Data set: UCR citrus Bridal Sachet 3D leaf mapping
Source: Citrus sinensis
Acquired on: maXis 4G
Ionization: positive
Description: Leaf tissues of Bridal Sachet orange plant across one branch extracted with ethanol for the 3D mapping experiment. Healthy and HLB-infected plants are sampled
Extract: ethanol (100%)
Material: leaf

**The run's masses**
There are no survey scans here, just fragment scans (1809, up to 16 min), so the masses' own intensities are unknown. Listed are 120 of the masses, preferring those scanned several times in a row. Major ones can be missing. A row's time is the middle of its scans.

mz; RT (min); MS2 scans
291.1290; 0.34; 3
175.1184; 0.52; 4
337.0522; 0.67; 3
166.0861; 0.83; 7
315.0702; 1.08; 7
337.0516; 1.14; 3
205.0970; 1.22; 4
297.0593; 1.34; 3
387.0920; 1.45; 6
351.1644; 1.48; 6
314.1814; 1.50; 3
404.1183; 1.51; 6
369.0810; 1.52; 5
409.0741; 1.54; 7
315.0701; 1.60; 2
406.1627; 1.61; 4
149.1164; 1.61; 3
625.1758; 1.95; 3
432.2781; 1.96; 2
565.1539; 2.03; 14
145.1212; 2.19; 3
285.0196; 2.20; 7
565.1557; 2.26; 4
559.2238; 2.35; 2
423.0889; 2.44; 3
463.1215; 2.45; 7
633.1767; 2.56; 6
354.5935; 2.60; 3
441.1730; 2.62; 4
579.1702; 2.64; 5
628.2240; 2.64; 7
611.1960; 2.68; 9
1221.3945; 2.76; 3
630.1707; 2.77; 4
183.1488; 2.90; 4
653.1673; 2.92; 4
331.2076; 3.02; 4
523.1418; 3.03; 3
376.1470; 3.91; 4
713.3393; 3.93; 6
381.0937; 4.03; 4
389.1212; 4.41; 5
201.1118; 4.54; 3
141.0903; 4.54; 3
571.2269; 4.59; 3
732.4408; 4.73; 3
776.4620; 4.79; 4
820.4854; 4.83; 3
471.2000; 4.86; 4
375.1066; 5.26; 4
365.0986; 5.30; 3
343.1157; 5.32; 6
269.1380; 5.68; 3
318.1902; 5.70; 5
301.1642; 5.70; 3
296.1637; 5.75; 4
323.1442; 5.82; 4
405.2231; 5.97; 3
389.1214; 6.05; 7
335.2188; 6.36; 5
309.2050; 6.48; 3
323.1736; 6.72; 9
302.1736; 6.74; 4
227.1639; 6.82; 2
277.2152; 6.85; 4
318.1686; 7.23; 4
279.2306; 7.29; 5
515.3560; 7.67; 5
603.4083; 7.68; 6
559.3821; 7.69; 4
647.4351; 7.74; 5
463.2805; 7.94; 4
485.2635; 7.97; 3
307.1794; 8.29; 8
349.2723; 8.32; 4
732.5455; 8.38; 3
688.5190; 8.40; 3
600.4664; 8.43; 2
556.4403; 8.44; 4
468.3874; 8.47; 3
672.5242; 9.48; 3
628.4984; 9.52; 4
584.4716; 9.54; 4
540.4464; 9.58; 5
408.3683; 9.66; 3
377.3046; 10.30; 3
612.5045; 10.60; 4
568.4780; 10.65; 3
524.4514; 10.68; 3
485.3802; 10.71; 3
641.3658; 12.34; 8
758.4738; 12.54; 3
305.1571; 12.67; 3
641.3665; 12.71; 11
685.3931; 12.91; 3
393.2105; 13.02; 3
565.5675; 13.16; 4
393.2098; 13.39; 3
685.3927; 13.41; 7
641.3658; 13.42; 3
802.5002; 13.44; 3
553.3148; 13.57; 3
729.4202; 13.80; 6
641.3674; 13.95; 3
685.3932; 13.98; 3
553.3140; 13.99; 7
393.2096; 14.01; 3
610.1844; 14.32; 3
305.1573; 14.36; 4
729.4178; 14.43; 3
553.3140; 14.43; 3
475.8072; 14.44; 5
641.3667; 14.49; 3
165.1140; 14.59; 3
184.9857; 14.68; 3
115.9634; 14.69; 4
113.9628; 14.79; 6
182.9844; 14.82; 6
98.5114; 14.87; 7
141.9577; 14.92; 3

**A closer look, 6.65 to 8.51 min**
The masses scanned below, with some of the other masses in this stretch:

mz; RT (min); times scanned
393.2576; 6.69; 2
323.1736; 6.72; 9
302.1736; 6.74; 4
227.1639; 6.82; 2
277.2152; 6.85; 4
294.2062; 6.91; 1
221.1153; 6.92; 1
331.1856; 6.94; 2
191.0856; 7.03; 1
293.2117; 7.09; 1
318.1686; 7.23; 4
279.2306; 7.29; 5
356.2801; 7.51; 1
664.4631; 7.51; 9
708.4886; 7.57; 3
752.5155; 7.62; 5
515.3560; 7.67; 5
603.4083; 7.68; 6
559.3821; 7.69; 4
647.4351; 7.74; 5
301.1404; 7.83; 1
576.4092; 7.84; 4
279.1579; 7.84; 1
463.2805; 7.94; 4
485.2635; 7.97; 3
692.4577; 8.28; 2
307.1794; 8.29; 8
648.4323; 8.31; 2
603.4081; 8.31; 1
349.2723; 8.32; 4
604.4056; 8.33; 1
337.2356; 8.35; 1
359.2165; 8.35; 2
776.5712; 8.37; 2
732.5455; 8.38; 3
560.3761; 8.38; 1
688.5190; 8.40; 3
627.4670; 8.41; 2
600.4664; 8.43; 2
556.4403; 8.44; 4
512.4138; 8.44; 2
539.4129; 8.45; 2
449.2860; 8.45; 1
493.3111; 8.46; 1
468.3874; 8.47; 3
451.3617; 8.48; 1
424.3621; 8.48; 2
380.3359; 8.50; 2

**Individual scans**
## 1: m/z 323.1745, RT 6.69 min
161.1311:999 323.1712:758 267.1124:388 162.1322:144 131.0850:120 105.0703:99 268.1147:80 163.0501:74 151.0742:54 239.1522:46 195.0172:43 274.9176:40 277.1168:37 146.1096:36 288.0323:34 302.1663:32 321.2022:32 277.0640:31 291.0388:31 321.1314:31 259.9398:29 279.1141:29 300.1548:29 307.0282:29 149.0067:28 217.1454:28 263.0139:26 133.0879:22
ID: C20H23N2O2+; most likely C20H22N2O2 as [M+H]+. No structure assigned. Confidence 0.92.
Fragment ions:
105.0703 C8H9+
131.0850 C10H11+ (loss of C10H12N2O2)
151.0742 C9H11O2+ (loss of C11H12N2)
161.1311 C12H17+ (loss of C8H6N2O2)
163.0501 C8H7N2O2+ (loss of C12H16)
239.1522 C16H19N2+ (loss of C4H4O2)
267.1124 C16H15N2O2+ (loss of C4H8)
323.1712 C20H23N2O2+ (precursor)
Chance of each structure for C20H22N2O2 [M+H]+:
4-[2-(4-tert-butylphenyl)ethoxy]-1H-quinazolin-2-one, CC(C)(C)c1ccc(CCOc2nc(=O)[nH]c3ccccc23)cc1 (0.10)
CC(C)(C)c1ccc(CCOc2ncnc3cc(O)ccc23)cc1 (in silico) (0.05)
CC(C)(C)c1ccc(CCn2c(=O)[nH]c3ccccc3c2=O)cc1 (in silico) (0.03)
not listed (0.82)

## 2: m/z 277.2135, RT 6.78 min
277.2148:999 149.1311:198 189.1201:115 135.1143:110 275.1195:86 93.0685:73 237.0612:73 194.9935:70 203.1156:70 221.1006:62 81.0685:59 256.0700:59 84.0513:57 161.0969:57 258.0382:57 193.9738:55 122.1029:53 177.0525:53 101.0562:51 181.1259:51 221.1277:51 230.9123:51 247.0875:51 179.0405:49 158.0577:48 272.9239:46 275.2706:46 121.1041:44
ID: Ion formula C18H29O2+; adduct and structure open. This scan alone may not settle the call.

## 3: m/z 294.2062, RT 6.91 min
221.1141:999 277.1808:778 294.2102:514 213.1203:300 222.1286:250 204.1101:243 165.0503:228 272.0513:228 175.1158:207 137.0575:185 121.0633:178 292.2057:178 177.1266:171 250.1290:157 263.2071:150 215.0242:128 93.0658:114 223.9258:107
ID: Ion formula C17H28NO3+; adduct and structure open.

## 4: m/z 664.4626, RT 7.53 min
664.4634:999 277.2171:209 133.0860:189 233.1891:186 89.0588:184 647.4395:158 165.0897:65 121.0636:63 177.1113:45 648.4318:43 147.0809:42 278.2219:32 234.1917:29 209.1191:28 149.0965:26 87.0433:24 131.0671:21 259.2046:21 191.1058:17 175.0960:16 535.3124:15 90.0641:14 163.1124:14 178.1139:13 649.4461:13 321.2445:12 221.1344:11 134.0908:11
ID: Ion formula C34H66NO11+; adduct and structure open. Confidence 1.00.
Fragment ions:
87.0433 C4H7O2+
89.0588 C4H9O2+
121.0636 C8H9O+
133.0860 C6H13O3+
147.0809 C10H11O+
149.0965 C10H13O+
163.1124 C11H15O+
165.0897 C10H13O2+
175.0960 C8H15O4+
177.1113 C8H17O4+
191.1058 C12H15O2+
233.1891 C16H25O+
259.2046 C18H27O+
277.2171 C18H29O2+
535.3124 C26H47O11+ (loss of C8H19N)
647.4395 C34H63O11+ (loss of NH3)
648.4318 C33H62NO11+ (loss of CH4)
664.4634 C34H66NO11+ (precursor)

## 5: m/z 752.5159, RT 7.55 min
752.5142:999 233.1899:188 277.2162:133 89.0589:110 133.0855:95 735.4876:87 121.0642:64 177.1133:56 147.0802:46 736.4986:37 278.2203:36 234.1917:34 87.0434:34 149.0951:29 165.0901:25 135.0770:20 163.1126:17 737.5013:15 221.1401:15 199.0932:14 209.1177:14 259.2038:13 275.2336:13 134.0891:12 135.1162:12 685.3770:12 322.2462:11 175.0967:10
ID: Ion formula C38H74NO13+; adduct and structure open. Confidence 0.99.
Fragment ions:
87.0434 C4H7O2+
89.0589 C4H9O2+
121.0642 C8H9O+
133.0855 C6H13O3+
135.1162 C10H15+
147.0802 C10H11O+
149.0951 C10H13O+
163.1126 C11H15O+
165.0901 C10H13O2+
175.0967 C8H15O4+
209.1177 C12H17O3+
233.1899 C16H25O+
259.2038 C18H27O+
275.2336 C19H31O+
277.2162 C18H29O2+
735.4876 C38H71O13+ (loss of NH3)
752.5142 C38H74NO13+ (precursor)

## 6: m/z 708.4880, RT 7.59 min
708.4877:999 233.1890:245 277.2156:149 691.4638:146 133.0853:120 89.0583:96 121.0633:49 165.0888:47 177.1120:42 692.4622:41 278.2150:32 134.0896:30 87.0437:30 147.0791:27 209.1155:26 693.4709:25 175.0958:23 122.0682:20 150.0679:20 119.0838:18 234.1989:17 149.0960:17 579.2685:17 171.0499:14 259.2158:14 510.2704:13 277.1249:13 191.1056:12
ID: C36H70NO12+; most likely C36H66O12 as [M+NH4]+. No structure assigned. Confidence 0.94.
Fragment ions:
87.0437 C4H7O2+
89.0583 C4H9O2+
119.0838 C9H11+
121.0633 C8H9O+
133.0853 C6H13O3+
147.0791 C10H11O+
149.0960 C10H13O+
165.0888 C10H13O2+
171.0499 C4H11O7+
175.0958 C8H15O4+
177.1120 C8H17O4+
191.1056 C12H15O2+
209.1155 C12H17O3+
233.1890 C16H25O+
277.1249 C12H21O7+
277.2156 C18H29O2+
691.4638 C36H67O12+ (loss of NH3)
708.4877 C36H70NO12+ (precursor)
Chance of each structure for C36H66O12 [M+NH4]+:
Octoxynol-11, CC(C)(C)CC(C)(C)c1ccc(OCCOCCOCCOCCOCCOCCOCCOCCOCCOCCOCCO)cc1 (0.51)
CCCCCCCCc1ccc(OCCOCCOCCOCCOCCOCCOCCOCCOCCOCCOCCO)cc1 (0.11)
not listed (0.38)

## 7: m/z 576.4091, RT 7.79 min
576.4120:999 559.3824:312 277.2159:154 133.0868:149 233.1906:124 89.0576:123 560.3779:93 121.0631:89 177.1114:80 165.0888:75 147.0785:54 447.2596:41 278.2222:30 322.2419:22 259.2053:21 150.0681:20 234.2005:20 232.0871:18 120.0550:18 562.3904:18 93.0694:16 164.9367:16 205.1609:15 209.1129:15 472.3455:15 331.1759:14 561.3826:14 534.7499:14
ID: Ion formula C30H58NO9+; adduct and structure open. Confidence 0.99. Likely class: Benzene and substituted derivatives.
Fragment ions:
93.0694 C7H9+
121.0631 C8H9O+
133.0868 C6H13O3+
147.0785 C10H11O+
165.0888 C10H13O2+
177.1114 C8H17O4+
233.1906 C16H25O+
259.2053 C18H27O+
277.2159 C18H29O2+
331.1759 C16H27O7+
447.2596 C22H39O9+ (loss of C8H19N)
559.3824 C30H55O9+ (loss of NH3)
560.3779 C29H54NO9+ (loss of CH4)
562.3904 C29H56NO9+ (loss of CH2)
576.4120 C30H58NO9+ (precursor)

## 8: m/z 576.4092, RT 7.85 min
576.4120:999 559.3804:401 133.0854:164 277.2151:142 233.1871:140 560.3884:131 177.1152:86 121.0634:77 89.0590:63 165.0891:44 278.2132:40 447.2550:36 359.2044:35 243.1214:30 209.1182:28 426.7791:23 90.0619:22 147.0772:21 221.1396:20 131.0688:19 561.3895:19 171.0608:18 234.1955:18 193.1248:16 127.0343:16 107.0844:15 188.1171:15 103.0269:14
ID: Ion formula C30H58NO9+; adduct and structure open. Confidence 1.00. Likely class: Benzene and substituted derivatives.
Fragment ions:
89.0590 C4H9O2+
121.0634 C8H9O+
131.0688 C6H11O3+
133.0854 C6H13O3+
165.0891 C10H13O2+
209.1182 C12H17O3+
233.1871 C16H25O+
243.1214 C12H19O5+
277.2151 C18H29O2+
359.2044 C18H31O7+
447.2550 C22H39O9+ (loss of C8H19N)
559.3804 C30H55O9+ (loss of NH3)
576.4120 C30H58NO9+ (precursor)

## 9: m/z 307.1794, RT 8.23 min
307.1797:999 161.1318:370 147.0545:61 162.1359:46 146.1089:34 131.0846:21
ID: Ion formula C20H23N2O+; adduct and structure open. Confidence 1.00. Likely class: Diazanaphthalenes.
Fragment ions:
131.0846 C10H11+ (loss of C10H12N2O)
147.0545 C8H7N2O+ (loss of C12H16)
161.1318 C12H17+ (loss of C8H6N2O)
307.1797 C20H23N2O+ (precursor)

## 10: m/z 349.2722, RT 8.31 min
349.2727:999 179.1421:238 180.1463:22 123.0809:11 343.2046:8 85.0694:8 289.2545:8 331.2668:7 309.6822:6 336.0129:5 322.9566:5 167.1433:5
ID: Ion formula C22H37O3+; adduct and structure open. This scan alone may not settle the call. Confidence 0.94.
Fragment ions:
123.0809 C8H11O+
179.1421 C12H19O+ (loss of C10H18O2)
349.2727 C22H37O3+ (precursor)
Chance of each structure for C22H36O3 [M+H]+:
12,15-Epoxy-13,14-dimethyleicosa-10,12,14-trienoic acid, CCCCCc1oc(C=CCCCCCCCCC(=O)O)c(C)c1C (0.11)
CCCC=Cc1oc(CCCCCCCCCCC(=O)O)c(C)c1C (0.08)
not listed (0.81)

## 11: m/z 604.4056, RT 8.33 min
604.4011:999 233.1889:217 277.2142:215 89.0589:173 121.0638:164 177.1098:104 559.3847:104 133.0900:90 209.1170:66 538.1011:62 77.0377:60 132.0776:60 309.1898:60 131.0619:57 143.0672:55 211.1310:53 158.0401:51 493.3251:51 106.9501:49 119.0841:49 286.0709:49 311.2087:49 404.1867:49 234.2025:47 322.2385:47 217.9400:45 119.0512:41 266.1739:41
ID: Best ion formula, uncertain: C28H62NO10S+. This spectrum alone may not be enough to confirm it. Confidence 0.71.
Fragment ions:
77.0377 C6H5+
89.0589 C4H9O2+
119.0512 C5H11OS+
119.0841 C9H11+
121.0638 C8H9O+
177.1098 C8H17O4+
209.1170 C12H17O3+
211.1310 C12H19O3+
233.1889 C16H25O+
266.1739 C15H24NO3+
277.2142 C18H29O2+
604.4011 C28H62NO10S+ (precursor)

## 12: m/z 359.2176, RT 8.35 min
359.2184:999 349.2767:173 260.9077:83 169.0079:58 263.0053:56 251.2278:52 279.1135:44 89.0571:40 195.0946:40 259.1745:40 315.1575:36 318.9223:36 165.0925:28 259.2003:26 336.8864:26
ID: Best ion formula, uncertain: C20H32NaO4+. This scan alone may not settle the call.

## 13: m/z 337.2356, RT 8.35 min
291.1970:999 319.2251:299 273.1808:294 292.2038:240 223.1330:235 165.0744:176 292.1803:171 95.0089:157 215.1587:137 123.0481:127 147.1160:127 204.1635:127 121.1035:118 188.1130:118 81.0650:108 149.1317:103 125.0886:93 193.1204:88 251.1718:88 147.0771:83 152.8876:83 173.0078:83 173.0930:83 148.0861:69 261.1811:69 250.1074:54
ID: C20H33O4+; most likely C20H32O4 as [M+H]+. No structure assigned. Confidence 0.74.
Fragment ions:
147.1160 C11H15+ (loss of C9H18O4)
149.1317 C11H17+ (loss of C9H16O4)
193.1204 C12H17O2+ (loss of C8H16O2)
223.1330 C13H19O3+ (loss of C7H14O)
291.1970 C18H27O3+ (loss of C2H6O)
319.2251 C20H31O3+ (loss of H2O)

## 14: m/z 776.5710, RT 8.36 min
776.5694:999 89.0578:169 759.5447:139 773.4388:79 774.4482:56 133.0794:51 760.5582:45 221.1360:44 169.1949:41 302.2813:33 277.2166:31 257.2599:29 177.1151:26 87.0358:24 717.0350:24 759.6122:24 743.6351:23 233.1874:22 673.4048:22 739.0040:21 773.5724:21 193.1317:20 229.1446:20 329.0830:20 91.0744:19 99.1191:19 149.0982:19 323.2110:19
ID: Tentatively CCCCCCCCCCCCOCCOCCOCCOCCOCCOCCOCCOCCOCCOCCOCCOCCOCCO or a related isomer (C38H78O14, [M+NH4]+). This scan alone may not settle the call. Confidence 0.64.
Fragment ions:
89.0578 C4H9O2+
91.0744 C4H11O2+
169.1949 C12H25+
221.1360 C10H21O5+
233.1874 C16H25O+
277.2166 C18H29O2+
302.2813 C21H36N+
759.5447 C38H79O14+ (loss of NH3)
776.5694 C38H82NO14+ (precursor)

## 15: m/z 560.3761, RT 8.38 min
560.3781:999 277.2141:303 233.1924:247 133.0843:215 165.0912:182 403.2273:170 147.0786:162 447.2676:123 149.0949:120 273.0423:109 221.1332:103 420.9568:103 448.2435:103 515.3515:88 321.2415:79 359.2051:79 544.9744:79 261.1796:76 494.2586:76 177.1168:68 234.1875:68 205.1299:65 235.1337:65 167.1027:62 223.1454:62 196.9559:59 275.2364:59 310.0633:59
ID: Best ion formula, uncertain: C29H54NO9+. This scan alone may not settle the call. Confidence 0.87.
Fragment ions:
133.0843 C6H13O3+
147.0786 C10H11O+
149.0949 C10H13O+
165.0912 C10H13O2+
221.1332 C17H17+
223.1454 C17H19+
235.1337 C14H19O3+
275.2364 C19H31O+
277.2141 C18H29O2+
321.2415 C20H33O3+
359.2051 C18H31O7+
403.2273 C20H35O8+ (loss of C9H19NO)
515.3515 C28H51O8+ (loss of CH3NO)
560.3781 C29H54NO9+ (precursor)

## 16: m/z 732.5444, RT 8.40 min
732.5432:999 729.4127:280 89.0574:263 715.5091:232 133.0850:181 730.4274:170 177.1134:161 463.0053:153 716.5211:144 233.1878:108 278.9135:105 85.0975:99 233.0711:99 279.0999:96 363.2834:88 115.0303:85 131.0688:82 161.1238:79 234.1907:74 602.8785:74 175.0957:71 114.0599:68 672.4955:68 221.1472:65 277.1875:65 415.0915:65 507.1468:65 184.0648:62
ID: Best ion formula, uncertain: C36H78NO13+. This scan alone may not settle the call.

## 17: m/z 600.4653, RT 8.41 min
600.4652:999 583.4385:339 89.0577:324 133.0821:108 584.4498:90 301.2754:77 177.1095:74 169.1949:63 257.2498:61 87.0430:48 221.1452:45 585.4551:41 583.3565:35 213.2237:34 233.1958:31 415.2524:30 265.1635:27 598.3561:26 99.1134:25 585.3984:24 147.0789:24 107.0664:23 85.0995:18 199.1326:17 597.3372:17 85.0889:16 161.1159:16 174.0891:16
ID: Ion formula C30H66NO10+; adduct and structure open. This scan alone may not settle the call.

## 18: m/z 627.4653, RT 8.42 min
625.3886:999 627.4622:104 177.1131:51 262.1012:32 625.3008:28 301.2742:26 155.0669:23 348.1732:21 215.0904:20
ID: Best ion formula, uncertain: C32H67O11+. Another ion of the same compound would help confirm this. Some main peaks are unassigned, so the spectrum may be mixed.

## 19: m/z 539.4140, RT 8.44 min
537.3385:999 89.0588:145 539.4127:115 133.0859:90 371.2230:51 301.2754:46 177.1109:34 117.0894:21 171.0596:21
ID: Best ion formula, uncertain: C28H59O9+. Another ion of the same compound would help confirm this. Some main peaks are unassigned, so the spectrum may be mixed.

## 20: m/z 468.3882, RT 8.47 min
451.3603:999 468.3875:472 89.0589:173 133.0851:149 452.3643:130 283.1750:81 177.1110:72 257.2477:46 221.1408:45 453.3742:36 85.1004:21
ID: [M+NH4]+ of C24H50O7; probably Hexaethylene glycol monododecyl ether, CCCCCCCCCCCCOCCOCCOCCOCCOCCOCCO or a near isomer. Confidence 0.70. Likely class: Organooxygen compounds.
Fragment ions:
257.2477 C16H33O2+
283.1750 C12H27O7+ (loss of C12H27N)
451.3603 C24H51O7+ (loss of NH3)
468.3875 C24H54NO7+ (precursor)

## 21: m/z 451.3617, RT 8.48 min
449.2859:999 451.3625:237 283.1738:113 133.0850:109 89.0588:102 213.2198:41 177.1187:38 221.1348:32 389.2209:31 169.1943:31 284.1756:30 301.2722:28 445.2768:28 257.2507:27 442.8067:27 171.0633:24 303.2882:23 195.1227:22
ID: Comes out with scan 20, and the two masses fit one molecule, C24H50O7, as [M+NH4]+ there and [M+H]+ here. The ion is then C24H51O7+.

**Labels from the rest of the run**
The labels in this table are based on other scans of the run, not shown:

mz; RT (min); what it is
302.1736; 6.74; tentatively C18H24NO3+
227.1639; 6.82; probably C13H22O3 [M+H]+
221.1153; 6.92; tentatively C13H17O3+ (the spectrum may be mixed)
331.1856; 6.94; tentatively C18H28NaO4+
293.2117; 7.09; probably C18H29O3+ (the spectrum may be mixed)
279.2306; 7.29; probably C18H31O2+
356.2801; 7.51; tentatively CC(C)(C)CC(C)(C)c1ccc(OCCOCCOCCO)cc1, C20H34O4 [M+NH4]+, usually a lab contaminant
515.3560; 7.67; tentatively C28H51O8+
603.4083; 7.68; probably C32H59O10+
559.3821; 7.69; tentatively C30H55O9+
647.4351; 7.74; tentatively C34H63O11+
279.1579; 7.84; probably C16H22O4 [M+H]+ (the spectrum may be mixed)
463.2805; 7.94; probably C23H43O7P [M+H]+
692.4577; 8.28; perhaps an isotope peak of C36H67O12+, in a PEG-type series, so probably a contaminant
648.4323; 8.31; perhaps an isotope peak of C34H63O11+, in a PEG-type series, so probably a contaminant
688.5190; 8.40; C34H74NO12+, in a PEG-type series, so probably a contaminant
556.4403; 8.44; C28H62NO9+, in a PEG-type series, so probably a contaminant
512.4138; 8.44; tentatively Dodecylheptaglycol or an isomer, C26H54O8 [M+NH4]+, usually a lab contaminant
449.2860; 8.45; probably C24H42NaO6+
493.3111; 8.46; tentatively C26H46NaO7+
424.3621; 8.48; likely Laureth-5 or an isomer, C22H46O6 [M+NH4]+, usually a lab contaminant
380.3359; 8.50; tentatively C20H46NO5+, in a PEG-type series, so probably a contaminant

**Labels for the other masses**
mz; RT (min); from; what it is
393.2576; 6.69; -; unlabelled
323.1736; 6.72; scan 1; probably C20H22N2O2 [M+H]+
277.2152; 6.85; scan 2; probably C18H29O2+
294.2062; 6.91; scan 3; probably C17H28NO3+
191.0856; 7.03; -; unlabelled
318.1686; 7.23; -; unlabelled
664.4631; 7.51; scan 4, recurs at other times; C34H66NO11+ (perhaps background, or a peak's tail)
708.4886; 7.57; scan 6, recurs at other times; probably C36H66O12 [M+NH4]+ (perhaps background, or a peak's tail)
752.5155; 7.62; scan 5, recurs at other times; C38H74NO13+ (perhaps background, or a peak's tail)
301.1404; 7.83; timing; probably [M+Na]+ of the molecule that gives 279.1579 (C16H22O4)
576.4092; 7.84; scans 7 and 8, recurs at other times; C30H58NO9+ (perhaps background, or a peak's tail)
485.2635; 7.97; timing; probably [M+Na]+ of the molecule that gives 463.2805 (C23H43O7P)
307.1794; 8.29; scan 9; C20H23N2O+
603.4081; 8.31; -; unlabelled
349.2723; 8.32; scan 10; probably C22H37O3+
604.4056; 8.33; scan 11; tentatively C28H62NO10S+, in a PEG-type series, so probably a contaminant
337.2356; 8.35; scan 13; probably C20H32O4 [M+H]+
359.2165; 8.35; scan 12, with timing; probably [M+Na]+ of the molecule that gives 337.2356 (C20H32O4)
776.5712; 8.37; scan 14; tentatively CCCCCCCCCCCCOCCOCCOCCOCCOCCOCCOCCOCCOCCOCCOCCOCCOCCO or an isomer, C38H78O14 [M+NH4]+, usually a lab contaminant
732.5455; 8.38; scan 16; tentatively C36H78NO13+, in a PEG-type series, so probably a contaminant
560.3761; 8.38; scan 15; tentatively C29H54NO9+, in a PEG-type series, so probably a contaminant
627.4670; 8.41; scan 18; tentatively C32H67O11+ (the spectrum may be mixed)
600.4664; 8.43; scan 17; probably C30H66NO10+, in a PEG-type series, so probably a contaminant
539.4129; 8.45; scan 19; tentatively C28H59O9+ (the spectrum may be mixed)
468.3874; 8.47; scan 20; likely Hexaethylene glycol monododecyl ether or an isomer, C24H50O7 [M+NH4]+, usually a lab contaminant
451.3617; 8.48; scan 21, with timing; probably [M+H]+ of the molecule that gives 468.3874 (likely Hexaethylene glycol monododecyl ether or an isomer), usually a lab contaminant

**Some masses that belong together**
- At 7.84 min, 2 masses probably come from one molecule, C16H22O4: 279.1579 [M+H]+ and 301.1404 [M+Na]+.
- At 7.94 min, 2 masses probably come from one molecule, C23H43O7P: 463.2805 [M+H]+ and 485.2635 [M+Na]+.
- At 8.35 min, 2 masses probably come from one molecule, C20H32O4: 337.2356 [M+H]+ and 359.2165 [M+Na]+.
- At 8.47 min, 2 masses probably come from one molecule, likely Hexaethylene glycol monododecyl ether or an isomer (C24H50O7), usually a lab contaminant: 468.3874 [M+NH4]+ and 451.3617 [M+H]+.